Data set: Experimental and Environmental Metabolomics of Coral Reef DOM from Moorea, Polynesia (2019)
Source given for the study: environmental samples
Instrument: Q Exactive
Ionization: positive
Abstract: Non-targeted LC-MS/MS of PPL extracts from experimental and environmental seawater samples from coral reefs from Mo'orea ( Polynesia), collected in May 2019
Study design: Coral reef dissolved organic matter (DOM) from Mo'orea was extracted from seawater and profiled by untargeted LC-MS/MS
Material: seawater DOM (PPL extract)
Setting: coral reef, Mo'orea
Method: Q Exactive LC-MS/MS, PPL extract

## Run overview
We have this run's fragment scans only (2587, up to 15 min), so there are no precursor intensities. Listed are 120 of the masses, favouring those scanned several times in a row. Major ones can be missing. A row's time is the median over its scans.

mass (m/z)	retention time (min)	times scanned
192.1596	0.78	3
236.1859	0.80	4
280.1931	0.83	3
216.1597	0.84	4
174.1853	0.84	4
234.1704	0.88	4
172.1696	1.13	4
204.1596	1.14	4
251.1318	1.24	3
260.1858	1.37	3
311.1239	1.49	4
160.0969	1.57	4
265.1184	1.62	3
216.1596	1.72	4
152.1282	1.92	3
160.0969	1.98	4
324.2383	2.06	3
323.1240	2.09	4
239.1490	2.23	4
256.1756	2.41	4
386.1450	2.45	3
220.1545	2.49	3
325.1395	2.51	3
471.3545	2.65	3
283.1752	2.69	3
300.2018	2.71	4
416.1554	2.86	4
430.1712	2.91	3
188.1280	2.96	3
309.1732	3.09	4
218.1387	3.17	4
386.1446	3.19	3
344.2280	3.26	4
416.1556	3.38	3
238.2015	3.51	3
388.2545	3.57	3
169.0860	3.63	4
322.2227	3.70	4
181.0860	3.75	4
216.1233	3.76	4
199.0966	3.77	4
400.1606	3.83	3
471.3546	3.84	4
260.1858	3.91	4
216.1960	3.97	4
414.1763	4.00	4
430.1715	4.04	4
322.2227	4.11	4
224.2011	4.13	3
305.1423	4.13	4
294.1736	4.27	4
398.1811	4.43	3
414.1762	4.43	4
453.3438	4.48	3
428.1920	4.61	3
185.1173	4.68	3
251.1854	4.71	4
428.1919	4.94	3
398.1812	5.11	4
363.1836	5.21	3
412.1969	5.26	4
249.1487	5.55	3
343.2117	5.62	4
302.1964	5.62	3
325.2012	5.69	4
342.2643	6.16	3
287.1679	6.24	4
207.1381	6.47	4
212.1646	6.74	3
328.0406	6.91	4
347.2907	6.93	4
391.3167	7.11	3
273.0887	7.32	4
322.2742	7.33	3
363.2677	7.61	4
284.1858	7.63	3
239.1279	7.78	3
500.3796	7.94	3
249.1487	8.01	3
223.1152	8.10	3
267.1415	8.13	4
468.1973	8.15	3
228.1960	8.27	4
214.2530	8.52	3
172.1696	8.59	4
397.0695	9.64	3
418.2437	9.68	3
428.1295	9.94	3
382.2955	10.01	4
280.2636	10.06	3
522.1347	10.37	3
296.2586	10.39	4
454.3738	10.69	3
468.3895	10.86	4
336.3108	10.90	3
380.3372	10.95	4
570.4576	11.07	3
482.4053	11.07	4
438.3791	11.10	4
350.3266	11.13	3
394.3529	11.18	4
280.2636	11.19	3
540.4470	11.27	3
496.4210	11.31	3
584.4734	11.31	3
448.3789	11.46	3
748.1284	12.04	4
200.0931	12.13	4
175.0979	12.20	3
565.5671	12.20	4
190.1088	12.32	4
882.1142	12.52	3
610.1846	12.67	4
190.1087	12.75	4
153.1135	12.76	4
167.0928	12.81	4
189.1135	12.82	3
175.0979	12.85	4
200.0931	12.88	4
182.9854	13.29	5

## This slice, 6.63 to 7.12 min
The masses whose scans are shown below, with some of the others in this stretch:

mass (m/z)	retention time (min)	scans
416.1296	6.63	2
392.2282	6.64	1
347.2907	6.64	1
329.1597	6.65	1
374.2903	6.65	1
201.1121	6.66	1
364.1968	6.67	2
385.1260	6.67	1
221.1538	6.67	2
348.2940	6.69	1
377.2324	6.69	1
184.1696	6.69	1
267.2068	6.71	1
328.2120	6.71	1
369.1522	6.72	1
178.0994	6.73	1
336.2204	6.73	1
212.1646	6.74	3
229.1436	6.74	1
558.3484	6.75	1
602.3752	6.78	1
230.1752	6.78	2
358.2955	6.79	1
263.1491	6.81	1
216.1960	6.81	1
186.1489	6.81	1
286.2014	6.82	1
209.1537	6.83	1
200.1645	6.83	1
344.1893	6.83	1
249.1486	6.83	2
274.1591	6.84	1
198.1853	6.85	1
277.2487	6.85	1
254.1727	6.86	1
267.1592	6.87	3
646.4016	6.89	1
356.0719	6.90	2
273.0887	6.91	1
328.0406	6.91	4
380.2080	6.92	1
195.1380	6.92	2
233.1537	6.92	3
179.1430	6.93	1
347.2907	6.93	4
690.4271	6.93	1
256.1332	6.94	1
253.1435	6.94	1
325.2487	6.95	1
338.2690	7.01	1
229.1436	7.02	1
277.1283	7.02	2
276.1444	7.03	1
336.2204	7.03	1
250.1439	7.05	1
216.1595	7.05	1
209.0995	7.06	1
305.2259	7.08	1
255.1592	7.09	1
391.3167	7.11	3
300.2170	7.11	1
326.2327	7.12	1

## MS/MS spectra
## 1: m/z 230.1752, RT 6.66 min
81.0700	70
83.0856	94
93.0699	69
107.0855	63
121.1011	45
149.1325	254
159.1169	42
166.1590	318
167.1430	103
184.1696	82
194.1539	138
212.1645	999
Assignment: Likely formula C12H23NO3 ([M+H]+, ion C12H24NO3+). Confidence 0.98.
Chance of each structure for C12H23NO3 [M+H]+: 12-amino-12-oxododecanoic acid, NC(=O)CCCCCCCCCCC(=O)O (in silico) (21%); none of these (79%)
Assigned peaks: m/z 81.0700 C6H9+; m/z 83.0856 C6H11+; m/z 93.0699 C7H9+; m/z 107.0855 C8H11+; m/z 121.1011 C9H13+; m/z 149.1325 C11H17+; m/z 159.1169 C12H15+; m/z 166.1590 C11H20N+ loss of CH2O2 + H2O; m/z 167.1430 C11H19O+ loss of CH5NO2; m/z 184.1696 C11H22NO+ loss of CH2O2; m/z 194.1539 C12H20NO+ loss of 2 H2O; m/z 212.1645 C12H22NO2+ loss of H2O

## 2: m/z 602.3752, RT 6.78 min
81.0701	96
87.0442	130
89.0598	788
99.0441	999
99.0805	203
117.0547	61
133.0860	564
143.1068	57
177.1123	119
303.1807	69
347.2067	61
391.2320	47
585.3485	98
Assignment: Likely formula C27H52O13 ([M+NH4]+, ion C27H56NO13+). Confidence 1.00.
Assigned peaks: m/z 81.0701 C6H9+; m/z 87.0442 C4H7O2+; m/z 89.0598 C4H9O2+; m/z 99.0441 C5H7O2+; m/z 99.0805 C6H11O+; m/z 117.0547 C5H9O3+; m/z 133.0860 C6H13O3+; m/z 143.1068 C8H15O2+; m/z 177.1123 C8H17O4+; m/z 303.1807 C15H27O6+; m/z 585.3485 C27H53O13+ loss of NH3

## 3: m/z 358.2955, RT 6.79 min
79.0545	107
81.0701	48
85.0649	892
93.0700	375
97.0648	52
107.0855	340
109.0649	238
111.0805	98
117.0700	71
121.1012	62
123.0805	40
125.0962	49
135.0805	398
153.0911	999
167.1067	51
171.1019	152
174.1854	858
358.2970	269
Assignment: Formula only (level 4): ion C20H40NO4+; adduct uncertain.
Assigned peaks: m/z 79.0545 C6H7+; m/z 81.0701 C6H9+; m/z 85.0649 C5H9O+; m/z 93.0700 C7H9+; m/z 97.0648 C6H9O+; m/z 107.0855 C8H11+; m/z 109.0649 C7H9O+; m/z 111.0805 C7H11O+; m/z 117.0700 C9H9+; m/z 121.1012 C9H13+; m/z 123.0805 C8H11O+; m/z 125.0962 C8H13O+; m/z 135.0805 C9H11O+; m/z 153.0911 C9H13O2+; m/z 167.1067 C10H15O2+; m/z 171.1019 C9H15O3+; m/z 174.1854 C10H24NO+; m/z 358.2970 C20H40NO4+ (precursor)

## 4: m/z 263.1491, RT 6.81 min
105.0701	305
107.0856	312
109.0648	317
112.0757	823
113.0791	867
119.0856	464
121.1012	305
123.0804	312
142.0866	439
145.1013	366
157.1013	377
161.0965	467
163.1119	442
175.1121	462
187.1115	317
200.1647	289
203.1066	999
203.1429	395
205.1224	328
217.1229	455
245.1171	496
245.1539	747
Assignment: Composition C12H23O6+; not identified further. This scan alone may not settle the call.

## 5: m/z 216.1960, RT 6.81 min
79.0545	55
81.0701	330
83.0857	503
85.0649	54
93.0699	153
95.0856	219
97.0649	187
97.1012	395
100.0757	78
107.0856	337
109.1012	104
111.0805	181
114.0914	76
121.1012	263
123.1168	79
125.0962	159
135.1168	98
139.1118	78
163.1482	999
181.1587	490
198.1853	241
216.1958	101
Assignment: Composition C12H26NO2+; not identified further. Confidence 1.00.
Assigned peaks: m/z 79.0545 C6H7+; m/z 81.0701 C6H9+; m/z 83.0857 C6H11+; m/z 85.0649 C5H9O+; m/z 93.0699 C7H9+; m/z 95.0856 C7H11+; m/z 97.0649 C6H9O+; m/z 97.1012 C7H13+; m/z 100.0757 C5H10NO+; m/z 107.0856 C8H11+; m/z 109.1012 C8H13+; m/z 111.0805 C7H11O+; m/z 114.0914 C6H12NO+; m/z 121.1012 C9H13+; m/z 123.1168 C9H15+; m/z 135.1168 C10H15+; m/z 139.1118 C9H15O+; m/z 163.1482 C12H19+ loss of 2 H2O + NH3; m/z 181.1587 C12H21O+ loss of H2O + NH3; m/z 198.1853 C12H24NO+ loss of H2O; m/z 216.1958 C12H26NO2+ (precursor)

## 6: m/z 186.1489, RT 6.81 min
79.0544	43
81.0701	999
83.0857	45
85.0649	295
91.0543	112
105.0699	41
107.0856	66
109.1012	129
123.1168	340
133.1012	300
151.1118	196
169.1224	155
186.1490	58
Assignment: Composition C10H20NO2+; not identified further. Confidence 1.00.
Assigned peaks: m/z 79.0544 C6H7+; m/z 81.0701 C6H9+; m/z 83.0857 C6H11+; m/z 85.0649 C5H9O+; m/z 91.0543 C7H7+; m/z 105.0699 C8H9+; m/z 107.0856 C8H11+; m/z 109.1012 C8H13+ loss of C2H7NO2; m/z 123.1168 C9H15+ loss of CH5NO2; m/z 133.1012 C10H13+ loss of 2 H2O + NH3; m/z 151.1118 C10H15O+ loss of H2O + NH3; m/z 169.1224 C10H17O2+ loss of NH3; m/z 186.1490 C10H20NO2+ (precursor)

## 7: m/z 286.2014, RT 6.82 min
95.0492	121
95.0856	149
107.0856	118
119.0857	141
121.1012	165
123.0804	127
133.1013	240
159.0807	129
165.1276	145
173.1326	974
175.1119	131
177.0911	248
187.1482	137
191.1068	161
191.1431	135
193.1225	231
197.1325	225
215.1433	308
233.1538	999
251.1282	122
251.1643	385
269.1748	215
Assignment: Composition C15H28NO4+; not identified further. Confidence 1.00.
Assigned peaks: m/z 95.0492 C6H7O+; m/z 95.0856 C7H11+; m/z 107.0856 C8H11+; m/z 119.0857 C9H11+; m/z 121.1012 C9H13+; m/z 123.0804 C8H11O+; m/z 133.1013 C10H13+; m/z 165.1276 C11H17O+; m/z 173.1326 C13H17+; m/z 175.1119 C12H15O+; m/z 187.1482 C14H19+; m/z 191.1068 C12H15O2+; m/z 191.1431 C13H19O+; m/z 193.1225 C12H17O2+; m/z 197.1325 C15H17+; m/z 215.1433 C15H19O+; m/z 233.1538 C15H21O2+ loss of 2 H2O + NH3; m/z 251.1643 C15H23O3+ loss of H2O + NH3; m/z 269.1748 C15H25O4+ loss of NH3

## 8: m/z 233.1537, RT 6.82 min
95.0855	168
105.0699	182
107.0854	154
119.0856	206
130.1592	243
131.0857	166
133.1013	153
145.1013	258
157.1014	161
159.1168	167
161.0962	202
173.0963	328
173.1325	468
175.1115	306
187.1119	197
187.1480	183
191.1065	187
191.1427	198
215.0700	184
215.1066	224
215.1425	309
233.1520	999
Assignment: Composition C15H21O2+; not identified further. Confidence 1.00.
Assigned peaks: m/z 95.0855 C7H11+; m/z 105.0699 C8H9+; m/z 107.0854 C8H11+; m/z 119.0856 C9H11+; m/z 131.0857 C10H11+; m/z 133.1013 C10H13+; m/z 145.1013 C11H13+ loss of C4H8O2; m/z 157.1014 C12H13+ loss of C3H8O2; m/z 159.1168 C12H15+ loss of C3H6O2; m/z 161.0962 C11H13O+ loss of C4H8O; m/z 173.0963 C12H13O+ loss of C3H8O; m/z 173.1325 C13H17+ loss of C2H4O2; m/z 175.1115 C12H15O+ loss of C3H6O; m/z 187.1119 C13H15O+ loss of C2H6O; m/z 187.1480 C14H19+ loss of CH2O2; m/z 191.1065 C12H15O2+ loss of C3H6; m/z 191.1427 C13H19O+ loss of C2H2O; m/z 215.1425 C15H19O+ loss of H2O; m/z 233.1520 C15H21O2+ (precursor)

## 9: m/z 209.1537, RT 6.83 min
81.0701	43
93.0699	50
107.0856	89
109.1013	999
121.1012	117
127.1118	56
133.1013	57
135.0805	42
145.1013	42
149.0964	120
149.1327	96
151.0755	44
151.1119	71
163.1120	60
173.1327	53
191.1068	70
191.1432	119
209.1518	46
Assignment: Composition C13H21O2+; not identified further. Confidence 1.00.
Assigned peaks: m/z 81.0701 C6H9+; m/z 93.0699 C7H9+; m/z 107.0856 C8H11+; m/z 109.1013 C8H13+; m/z 121.1012 C9H13+ loss of C4H8O2; m/z 127.1118 C8H15O+ loss of C5H6O; m/z 133.1013 C10H13+ loss of C3H8O2; m/z 135.0805 C9H11O+ loss of C4H10O; m/z 145.1013 C11H13+; m/z 149.0964 C10H13O+ loss of C3H8O; m/z 149.1327 C11H17+ loss of C2H4O2; m/z 151.0755 C9H11O2+ loss of C4H10; m/z 151.1119 C10H15O+ loss of C3H6O; m/z 163.1120 C11H15O+ loss of C2H6O; m/z 173.1327 C13H17+ loss of 2 H2O; m/z 191.1432 C13H19O+ loss of H2O; m/z 209.1518 C13H21O2+ (precursor)

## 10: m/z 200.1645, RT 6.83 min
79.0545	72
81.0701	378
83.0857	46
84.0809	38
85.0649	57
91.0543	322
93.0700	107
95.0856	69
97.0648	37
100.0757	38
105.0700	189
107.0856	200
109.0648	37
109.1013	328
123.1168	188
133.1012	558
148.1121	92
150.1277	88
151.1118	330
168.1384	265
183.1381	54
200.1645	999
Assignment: Composition C11H22NO2+; not identified further. Confidence 1.00.
Assigned peaks: m/z 79.0545 C6H7+; m/z 81.0701 C6H9+; m/z 83.0857 C6H11+; m/z 84.0809 C5H10N+; m/z 85.0649 C5H9O+; m/z 91.0543 C7H7+; m/z 93.0700 C7H9+; m/z 95.0856 C7H11+; m/z 97.0648 C6H9O+; m/z 100.0757 C5H10NO+; m/z 105.0700 C8H9+; m/z 107.0856 C8H11+; m/z 109.0648 C7H9O+; m/z 109.1013 C8H13+ loss of C3H9NO2; m/z 123.1168 C9H15+ loss of C2H7NO2; m/z 133.1012 C10H13+; m/z 148.1121 C10H14N+; m/z 150.1277 C10H16N+; m/z 151.1118 C10H15O+; m/z 168.1384 C10H18NO+ loss of CH4O; m/z 183.1381 C11H19O2+ loss of NH3; m/z 200.1645 C11H22NO2+ (precursor)

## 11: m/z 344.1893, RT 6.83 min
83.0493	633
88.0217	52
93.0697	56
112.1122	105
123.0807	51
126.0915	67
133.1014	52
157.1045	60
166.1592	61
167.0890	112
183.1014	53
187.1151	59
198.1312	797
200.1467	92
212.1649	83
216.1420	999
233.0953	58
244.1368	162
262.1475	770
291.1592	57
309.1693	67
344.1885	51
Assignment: Likely formula C17H29NO4S ([M+H]+, ion C17H30NO4S+). Confidence 0.86.
Assigned peaks: m/z 83.0493 C5H7O+; m/z 88.0217 C3H6NS+; m/z 93.0697 C7H9+; m/z 112.1122 C7H14N+; m/z 123.0807 C8H11O+; m/z 126.0915 C7H12NO+; m/z 133.1014 C10H13+; m/z 157.1045 C9H17S+; m/z 166.1592 C11H20N+; m/z 167.0890 C10H15S+; m/z 183.1014 C10H15O3+; m/z 187.1151 C10H19OS+; m/z 198.1312 C11H20NS+; m/z 200.1467 C11H22NS+; m/z 212.1649 C12H22NO2+; m/z 216.1420 C11H22NOS+; m/z 244.1368 C12H22NO2S+; m/z 262.1475 C12H24NO3S+ loss of C5H6O; m/z 344.1885 C17H30NO4S+ (precursor)

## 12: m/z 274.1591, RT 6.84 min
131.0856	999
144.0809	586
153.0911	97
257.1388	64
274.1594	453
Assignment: Likely formula C20H19N ([M+H]+, ion C20H20N+). Confidence 0.94.
Assigned peaks: m/z 131.0856 C10H11+; m/z 144.0809 C10H10N+; m/z 274.1594 C20H20N+ (precursor)

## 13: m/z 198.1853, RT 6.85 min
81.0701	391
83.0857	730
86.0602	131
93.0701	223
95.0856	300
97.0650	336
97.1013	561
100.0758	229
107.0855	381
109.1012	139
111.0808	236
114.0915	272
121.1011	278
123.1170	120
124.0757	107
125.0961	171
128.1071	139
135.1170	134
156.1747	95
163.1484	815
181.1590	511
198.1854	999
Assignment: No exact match. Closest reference: 3-hydroxylauric acid, CCCCCCCCCC(O)CC(=O)O ([M+H-H2O]+ 199.1693), shifted by -0.9840 (+HN -O). (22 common, 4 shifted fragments) That gives C12H24NO+. Probably O replaced by NH (such as acid to amide); the site is not known. The formula is firmer than the structure.
Assigned peaks: m/z 81.0701 C6H9+; m/z 83.0857 C6H11+; m/z 86.0602 C4H8NO+; m/z 93.0701 C7H9+; m/z 95.0856 C7H11+; m/z 97.0650 C6H9O+; m/z 97.1013 C7H13+; m/z 100.0758 C5H10NO+ loss of C7H14; m/z 107.0855 C8H11+; m/z 109.1012 C8H13+ loss of C4H11NO; m/z 111.0808 C7H11O+ loss of C5H13N; m/z 114.0915 C6H12NO+ loss of C6H12; m/z 121.1011 C9H13+; m/z 123.1170 C9H15+ loss of C3H9NO; m/z 125.0961 C8H13O+ loss of C4H11N; m/z 128.1071 C7H14NO+ loss of C5H10; m/z 135.1170 C10H15+; m/z 163.1484 C12H19+ loss of H2O + NH3; m/z 181.1590 C12H21O+ loss of NH3; m/z 198.1854 C12H24NO+ (precursor)

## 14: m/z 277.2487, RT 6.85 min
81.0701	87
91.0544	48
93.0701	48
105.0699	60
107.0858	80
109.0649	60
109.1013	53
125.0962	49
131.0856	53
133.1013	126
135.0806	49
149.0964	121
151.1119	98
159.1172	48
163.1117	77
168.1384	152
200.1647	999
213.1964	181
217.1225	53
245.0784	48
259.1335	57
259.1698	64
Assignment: Ranked ion formulas (unconfirmed): C14H33N2O3+ 0.29.

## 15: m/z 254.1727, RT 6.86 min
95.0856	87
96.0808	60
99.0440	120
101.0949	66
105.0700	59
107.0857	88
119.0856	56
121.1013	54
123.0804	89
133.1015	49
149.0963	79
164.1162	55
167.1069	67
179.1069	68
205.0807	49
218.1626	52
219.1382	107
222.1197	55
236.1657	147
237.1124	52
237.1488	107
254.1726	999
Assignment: Unassigned.

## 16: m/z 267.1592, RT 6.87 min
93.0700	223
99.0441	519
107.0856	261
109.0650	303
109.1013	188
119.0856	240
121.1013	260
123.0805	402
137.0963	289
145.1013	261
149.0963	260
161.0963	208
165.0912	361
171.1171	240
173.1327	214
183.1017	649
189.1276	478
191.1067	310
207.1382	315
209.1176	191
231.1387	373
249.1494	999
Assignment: Composition C15H23O4+; not identified further. Confidence 1.00.
Chance of each structure: Dihydroartemisinin, CC1CCC2C(C)C(O)OC3OC4(C)CCC1C32OO4 as [M+H-H2O]+ (5%); CC1=COC2OC3(C)CCC4C(C)CCC1C24OO3 as [M+H]+ (5%); none of these (90%)
Assigned peaks: m/z 93.0700 C7H9+; m/z 99.0441 C5H7O2+; m/z 107.0856 C8H11+; m/z 109.0650 C7H9O+; m/z 109.1013 C8H13+; m/z 119.0856 C9H11+; m/z 121.1013 C9H13+; m/z 123.0805 C8H11O+; m/z 137.0963 C9H13O+; m/z 145.1013 C11H13+; m/z 149.0963 C10H13O+; m/z 161.0963 C11H13O+; m/z 165.0912 C10H13O2+; m/z 171.1171 C13H15+; m/z 173.1327 C13H17+ loss of C2H6O4; m/z 183.1017 C10H15O3+ loss of C5H8O; m/z 189.1276 C13H17O+ loss of C2H6O3; m/z 191.1067 C12H15O2+ loss of C3H8O2; m/z 207.1382 C13H19O2+ loss of C2H4O2; m/z 209.1176 C12H17O3+ loss of C3H6O; m/z 231.1387 C15H19O2+ loss of 2 H2O; m/z 249.1494 C15H21O3+ loss of H2O

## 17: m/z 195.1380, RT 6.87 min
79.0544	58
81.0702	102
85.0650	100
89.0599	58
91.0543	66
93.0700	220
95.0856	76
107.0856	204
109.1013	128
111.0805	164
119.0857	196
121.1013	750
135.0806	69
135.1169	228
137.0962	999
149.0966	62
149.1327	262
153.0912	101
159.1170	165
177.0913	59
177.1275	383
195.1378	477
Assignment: Composition C12H19O2+; not identified further. Confidence 1.00.
Assigned peaks: m/z 79.0544 C6H7+; m/z 81.0702 C6H9+; m/z 85.0650 C5H9O+; m/z 91.0543 C7H7+; m/z 93.0700 C7H9+; m/z 95.0856 C7H11+; m/z 107.0856 C8H11+ loss of C4H8O2; m/z 109.1013 C8H13+ loss of C4H6O2; m/z 111.0805 C7H11O+ loss of C5H8O; m/z 119.0857 C9H11+ loss of C3H8O2; m/z 121.1013 C9H13+ loss of C3H6O2; m/z 135.0806 C9H11O+ loss of C3H8O; m/z 135.1169 C10H15+ loss of C2H4O2; m/z 137.0962 C9H13O+ loss of C3H6O; m/z 149.0966 C10H13O+ loss of C2H6O; m/z 149.1327 C11H17+ loss of CH2O2; m/z 153.0912 C9H13O2+ loss of C3H6; m/z 159.1170 C12H15+ loss of 2 H2O; m/z 177.1275 C12H17O+ loss of H2O; m/z 195.1378 C12H19O2+ (precursor)

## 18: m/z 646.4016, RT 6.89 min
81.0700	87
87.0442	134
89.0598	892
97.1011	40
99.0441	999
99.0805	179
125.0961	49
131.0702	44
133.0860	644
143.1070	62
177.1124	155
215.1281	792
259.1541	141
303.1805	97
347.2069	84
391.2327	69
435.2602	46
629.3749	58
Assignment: Likely formula C29H56O14 ([M+NH4]+, ion C29H60NO14+). Confidence 0.95.
Chance of each structure for C29H56O14 [M+NH4]+: C#CCOCCOCCOCCOCCOCCOCCOCCOCCOCCOCCOCCOCCOCCO (21%); none of these (79%)
Assigned peaks: m/z 81.0700 C6H9+; m/z 87.0442 C4H7O2+; m/z 89.0598 C4H9O2+; m/z 97.1011 C7H13+; m/z 99.0441 C5H7O2+; m/z 99.0805 C6H11O+; m/z 125.0961 C8H13O+; m/z 131.0702 C6H11O3+; m/z 133.0860 C6H13O3+; m/z 143.1070 C8H15O2+; m/z 177.1124 C8H17O4+; m/z 215.1281 C11H19O4+; m/z 259.1541 C13H23O5+; m/z 303.1805 C15H27O6+; m/z 347.2069 C17H31O7+; m/z 629.3749 C29H57O14+ loss of NH3

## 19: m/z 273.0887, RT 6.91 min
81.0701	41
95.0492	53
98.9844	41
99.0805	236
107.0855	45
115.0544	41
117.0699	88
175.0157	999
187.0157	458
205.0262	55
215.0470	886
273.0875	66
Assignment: Tentative composition C12H18O5P+. Confidence 0.78.
Assigned peaks: m/z 81.0701 C6H9+; m/z 95.0492 C6H7O+; m/z 98.9844 H4O4P+; m/z 99.0805 C6H11O+; m/z 107.0855 C8H11+; m/z 115.0544 C9H7+; m/z 117.0699 C9H9+; m/z 175.0157 C6H8O4P+ loss of C6H10O; m/z 187.0157 C7H8O4P+ loss of C5H10O; m/z 205.0262 C7H10O5P+ loss of C5H8; m/z 215.0470 C9H12O4P+ loss of C3H6O; m/z 273.0875 C12H18O5P+ (precursor)

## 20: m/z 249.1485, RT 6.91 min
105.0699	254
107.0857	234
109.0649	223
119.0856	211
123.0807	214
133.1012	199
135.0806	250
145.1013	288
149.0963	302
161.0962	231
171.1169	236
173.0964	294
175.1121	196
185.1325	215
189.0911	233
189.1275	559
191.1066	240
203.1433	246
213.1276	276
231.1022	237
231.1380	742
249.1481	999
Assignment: Composition C15H21O3+; not identified further. Confidence 1.00. Class: Prenol lipids.
Assigned peaks: m/z 105.0699 C8H9+; m/z 107.0857 C8H11+; m/z 109.0649 C7H9O+; m/z 119.0856 C9H11+; m/z 123.0807 C8H11O+; m/z 133.1012 C10H13+; m/z 135.0806 C9H11O+; m/z 145.1013 C11H13+; m/z 149.0963 C10H13O+; m/z 161.0962 C11H13O+ loss of C4H8O2; m/z 171.1169 C13H15+ loss of C2H6O3; m/z 173.0964 C12H13O+ loss of C3H8O2; m/z 175.1121 C12H15O+ loss of C3H6O2; m/z 185.1325 C14H17+ loss of CH2O2 + H2O; m/z 189.0911 C12H13O2+ loss of C3H8O; m/z 189.1275 C13H17O+ loss of C2H4O2; m/z 191.1066 C12H15O2+ loss of C3H6O; m/z 203.1433 C14H19O+ loss of CH2O2; m/z 213.1276 C15H17O+ loss of 2 H2O; m/z 231.1380 C15H19O2+ loss of H2O; m/z 249.1481 C15H21O3+ (precursor)

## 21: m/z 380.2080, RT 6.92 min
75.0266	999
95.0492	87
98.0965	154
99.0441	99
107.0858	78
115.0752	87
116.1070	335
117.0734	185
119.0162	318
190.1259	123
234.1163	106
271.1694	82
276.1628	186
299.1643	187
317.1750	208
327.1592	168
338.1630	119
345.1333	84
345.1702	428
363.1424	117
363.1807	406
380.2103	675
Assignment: Neutral losses: NH3 to 363.1807, H2O + NH3 to 345.1702. Small ions: 116.1070 C6H14NO+, 115.0752 C6H11O2+, 107.0858 C8H11+, 99.0441 C5H7O2+, 98.0965 C6H12N+, 95.0492 C6H7O+.

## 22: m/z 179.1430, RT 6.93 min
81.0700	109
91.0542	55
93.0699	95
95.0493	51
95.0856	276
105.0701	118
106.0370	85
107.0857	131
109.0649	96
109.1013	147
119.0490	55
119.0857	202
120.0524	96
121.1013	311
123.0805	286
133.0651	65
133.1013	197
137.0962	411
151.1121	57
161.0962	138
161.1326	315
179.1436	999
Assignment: Likely formula C12H18O ([M+H]+, ion C12H19O+). Confidence 0.75.
Assigned peaks: m/z 81.0700 C6H9+ loss of C6H10O; m/z 91.0542 C7H7+ loss of C5H12O; m/z 93.0699 C7H9+ loss of C5H10O; m/z 95.0493 C6H7O+ loss of C6H12; m/z 95.0856 C7H11+ loss of C5H8O; m/z 105.0701 C8H9+ loss of C4H10O; m/z 107.0857 C8H11+ loss of C4H8O; m/z 109.0649 C7H9O+ loss of C5H10; m/z 109.1013 C8H13+ loss of C4H6O; m/z 119.0857 C9H11+ loss of C3H8O; m/z 121.1013 C9H13+ loss of C3H6O; m/z 123.0805 C8H11O+ loss of C4H8; m/z 133.1013 C10H13+ loss of C2H6O; m/z 137.0962 C9H13O+ loss of C3H6; m/z 151.1121 C10H15O+ loss of C2H4; m/z 161.1326 C12H17+ loss of H2O; m/z 179.1436 C12H19O+ (precursor)

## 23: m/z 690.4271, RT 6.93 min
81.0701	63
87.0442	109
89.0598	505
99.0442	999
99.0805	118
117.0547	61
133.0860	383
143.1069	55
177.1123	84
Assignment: Likely formula C31H60O15 ([M+NH4]+, ion C31H64NO15+). Confidence 0.99. Class: Organooxygen compounds.
Chance of each structure for C31H60O15 [M+NH4]+: C#CCOCCOCCOCCOCCOCCOCCOCCOCCOCCOCCOCCOCCOCCOCCO (19%); C=CC(=O)OCCOCCOCCOCCOCCOCCOCCOCCOCCOCCOCCOCCOCCOCC (6%); none of these (75%)
Assigned peaks: m/z 81.0701 C6H9+; m/z 87.0442 C4H7O2+; m/z 89.0598 C4H9O2+; m/z 99.0442 C5H7O2+; m/z 99.0805 C6H11O+; m/z 117.0547 C5H9O3+; m/z 133.0860 C6H13O3+; m/z 143.1069 C8H15O2+; m/z 177.1123 C8H17O4+

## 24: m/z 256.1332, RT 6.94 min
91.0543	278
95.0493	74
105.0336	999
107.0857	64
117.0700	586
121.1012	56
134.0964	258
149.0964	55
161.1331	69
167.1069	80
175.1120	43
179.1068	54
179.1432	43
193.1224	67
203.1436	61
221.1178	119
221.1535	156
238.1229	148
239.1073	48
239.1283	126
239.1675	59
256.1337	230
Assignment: Level 3: C16H17NO2 | [M+H]+ | N-Benzoyl-L-phenylalaninol or isomer | c1cccc(CC(CO)NC(=O)c2ccccc2)c1.
Assigned peaks: m/z 91.0543 C7H7+; m/z 95.0493 C6H7O+; m/z 105.0336 C7H5O+; m/z 117.0700 C9H9+; m/z 134.0964 C9H12N+; m/z 238.1229 C16H16NO+ loss of H2O; m/z 239.1073 C16H15O2+ loss of NH3; m/z 256.1337 C16H18NO2+ (precursor)

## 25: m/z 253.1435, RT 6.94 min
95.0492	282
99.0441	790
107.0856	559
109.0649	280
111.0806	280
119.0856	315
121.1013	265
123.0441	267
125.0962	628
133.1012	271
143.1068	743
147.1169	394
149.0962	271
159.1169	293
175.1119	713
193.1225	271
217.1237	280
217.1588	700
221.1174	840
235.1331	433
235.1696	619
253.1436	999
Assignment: Composition C14H21O4+; not identified further. Confidence 0.97.
Assigned peaks: m/z 95.0492 C6H7O+; m/z 99.0441 C5H7O2+; m/z 107.0856 C8H11+; m/z 109.0649 C7H9O+; m/z 111.0806 C7H11O+; m/z 119.0856 C9H11+; m/z 121.1013 C9H13+; m/z 123.0441 C7H7O2+; m/z 125.0962 C8H13O+; m/z 133.1012 C10H13+; m/z 143.1068 C8H15O2+; m/z 147.1169 C11H15+; m/z 149.0962 C10H13O+; m/z 159.1169 C12H15+ loss of C2H6O4; m/z 175.1119 C12H15O+ loss of C2H6O3; m/z 193.1225 C12H17O2+ loss of C2H4O2; m/z 221.1174 C13H17O3+ loss of CH4O; m/z 235.1331 C14H19O3+ loss of H2O; m/z 253.1436 C14H21O4+ (precursor)

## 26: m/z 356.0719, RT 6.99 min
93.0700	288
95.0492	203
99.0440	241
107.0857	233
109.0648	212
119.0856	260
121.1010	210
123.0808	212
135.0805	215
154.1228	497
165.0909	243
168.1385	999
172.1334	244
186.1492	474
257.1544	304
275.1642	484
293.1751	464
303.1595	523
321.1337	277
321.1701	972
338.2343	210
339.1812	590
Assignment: Small ions: 154.1228 C9H16NO+, 135.0805 C9H11O+, 123.0808 C8H11O+, 121.1010 C9H13+, 119.0856 C9H11+, 109.0648 C7H9O+, 107.0857 C8H11+, 99.0440 C5H7O2+, 95.0492 C6H7O+, 93.0700 C7H9+.

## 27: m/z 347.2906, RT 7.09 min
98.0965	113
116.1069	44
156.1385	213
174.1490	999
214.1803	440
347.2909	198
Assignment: Composition C18H39N2O4+; not identified further. Confidence 0.92.
Assigned peaks: m/z 98.0965 C6H12N+; m/z 116.1069 C6H14NO+; m/z 156.1385 C9H18NO+; m/z 174.1490 C9H20NO2+; m/z 214.1803 C12H24NO2+; m/z 347.2909 C18H39N2O4+ (precursor)

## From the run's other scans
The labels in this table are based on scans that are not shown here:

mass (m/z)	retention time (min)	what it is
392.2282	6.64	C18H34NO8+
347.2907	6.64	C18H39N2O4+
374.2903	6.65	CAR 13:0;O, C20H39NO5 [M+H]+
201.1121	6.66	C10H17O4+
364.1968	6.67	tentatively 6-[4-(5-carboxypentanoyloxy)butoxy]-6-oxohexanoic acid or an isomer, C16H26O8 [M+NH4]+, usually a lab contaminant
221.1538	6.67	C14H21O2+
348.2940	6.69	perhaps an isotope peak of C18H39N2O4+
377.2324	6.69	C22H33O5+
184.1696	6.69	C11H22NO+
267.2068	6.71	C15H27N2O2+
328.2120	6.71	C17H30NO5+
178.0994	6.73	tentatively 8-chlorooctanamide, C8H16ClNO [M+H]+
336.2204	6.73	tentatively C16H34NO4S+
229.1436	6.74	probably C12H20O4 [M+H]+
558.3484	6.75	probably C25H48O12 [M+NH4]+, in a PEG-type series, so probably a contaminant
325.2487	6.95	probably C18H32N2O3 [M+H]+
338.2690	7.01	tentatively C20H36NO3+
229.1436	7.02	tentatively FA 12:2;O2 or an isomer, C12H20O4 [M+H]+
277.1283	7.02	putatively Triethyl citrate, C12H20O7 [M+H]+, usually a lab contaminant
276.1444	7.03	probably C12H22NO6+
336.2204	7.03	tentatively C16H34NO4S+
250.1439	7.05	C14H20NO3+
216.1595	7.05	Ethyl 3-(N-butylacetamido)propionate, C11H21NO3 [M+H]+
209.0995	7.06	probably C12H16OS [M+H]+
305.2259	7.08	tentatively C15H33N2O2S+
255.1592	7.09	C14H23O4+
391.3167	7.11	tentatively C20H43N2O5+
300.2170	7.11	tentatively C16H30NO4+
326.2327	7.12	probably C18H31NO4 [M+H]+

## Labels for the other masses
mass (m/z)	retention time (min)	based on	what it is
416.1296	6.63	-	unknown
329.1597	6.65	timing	probably [M+H-H2O]+ of the molecule that gives 364.1968 (C16H26O8), usually a lab contaminant
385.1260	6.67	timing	probably [M+K]+ of the molecule that gives 364.1968 (C16H26O8), usually a lab contaminant
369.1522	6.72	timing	probably [M+Na]+ of the molecule that gives 364.1968 (C16H26O8), usually a lab contaminant
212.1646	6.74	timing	probably [M+H-H2O]+ of the molecule that gives 230.1752 (C12H23NO3)
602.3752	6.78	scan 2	probably C27H52O13 [M+NH4]+, in a PEG-type series, so probably a contaminant
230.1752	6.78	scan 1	probably C12H23NO3 [M+H]+
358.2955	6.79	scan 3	C20H40NO4+
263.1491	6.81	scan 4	probably C12H23O6+
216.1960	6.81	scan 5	C12H26NO2+
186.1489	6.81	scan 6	C10H20NO2+
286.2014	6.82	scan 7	C15H28NO4+
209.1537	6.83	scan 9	C13H21O2+
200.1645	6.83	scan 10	C11H22NO2+
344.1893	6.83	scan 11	probably C17H29NO4S [M+H]+
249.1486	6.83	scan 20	C15H21O3+
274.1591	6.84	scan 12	probably C20H19N [M+H]+
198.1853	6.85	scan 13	C12H24NO+
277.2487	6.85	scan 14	unknown
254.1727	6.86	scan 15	unknown
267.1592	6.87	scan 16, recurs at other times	C15H23O4+ (perhaps background, or a peak's tail)
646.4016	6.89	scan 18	probably C29H56O14 [M+NH4]+, in a PEG-type series, so probably a contaminant
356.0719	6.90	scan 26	unknown
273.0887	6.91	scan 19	tentatively C12H18O5P+
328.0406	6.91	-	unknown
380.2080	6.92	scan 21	unknown
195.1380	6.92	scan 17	C12H19O2+
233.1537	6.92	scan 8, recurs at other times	C15H21O2+ (perhaps background, or a peak's tail)
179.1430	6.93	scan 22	probably C12H18O [M+H]+
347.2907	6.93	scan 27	C18H39N2O4+
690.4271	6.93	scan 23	probably C31H60O15 [M+NH4]+, in a PEG-type series, so probably a contaminant
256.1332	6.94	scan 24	tentatively N-Benzoyl-L-phenylalaninol or an isomer, C16H17NO2 [M+H]+
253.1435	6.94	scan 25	C14H21O4+

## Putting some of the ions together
- At 6.67 min, 4 masses probably come from one molecule, tentatively 6-[4-(5-carboxypentanoyloxy)butoxy]-6-oxohexanoic acid or an isomer (C16H26O8), usually a lab contaminant: 364.1968 [M+NH4]+, 369.1522 [M+Na]+, 385.1260 [M+K]+ and 329.1597 [M+H-H2O]+.
- At 6.78 min, 2 masses probably come from one molecule, C12H23NO3: 230.1752 [M+H]+ and 212.1646 [M+H-H2O]+.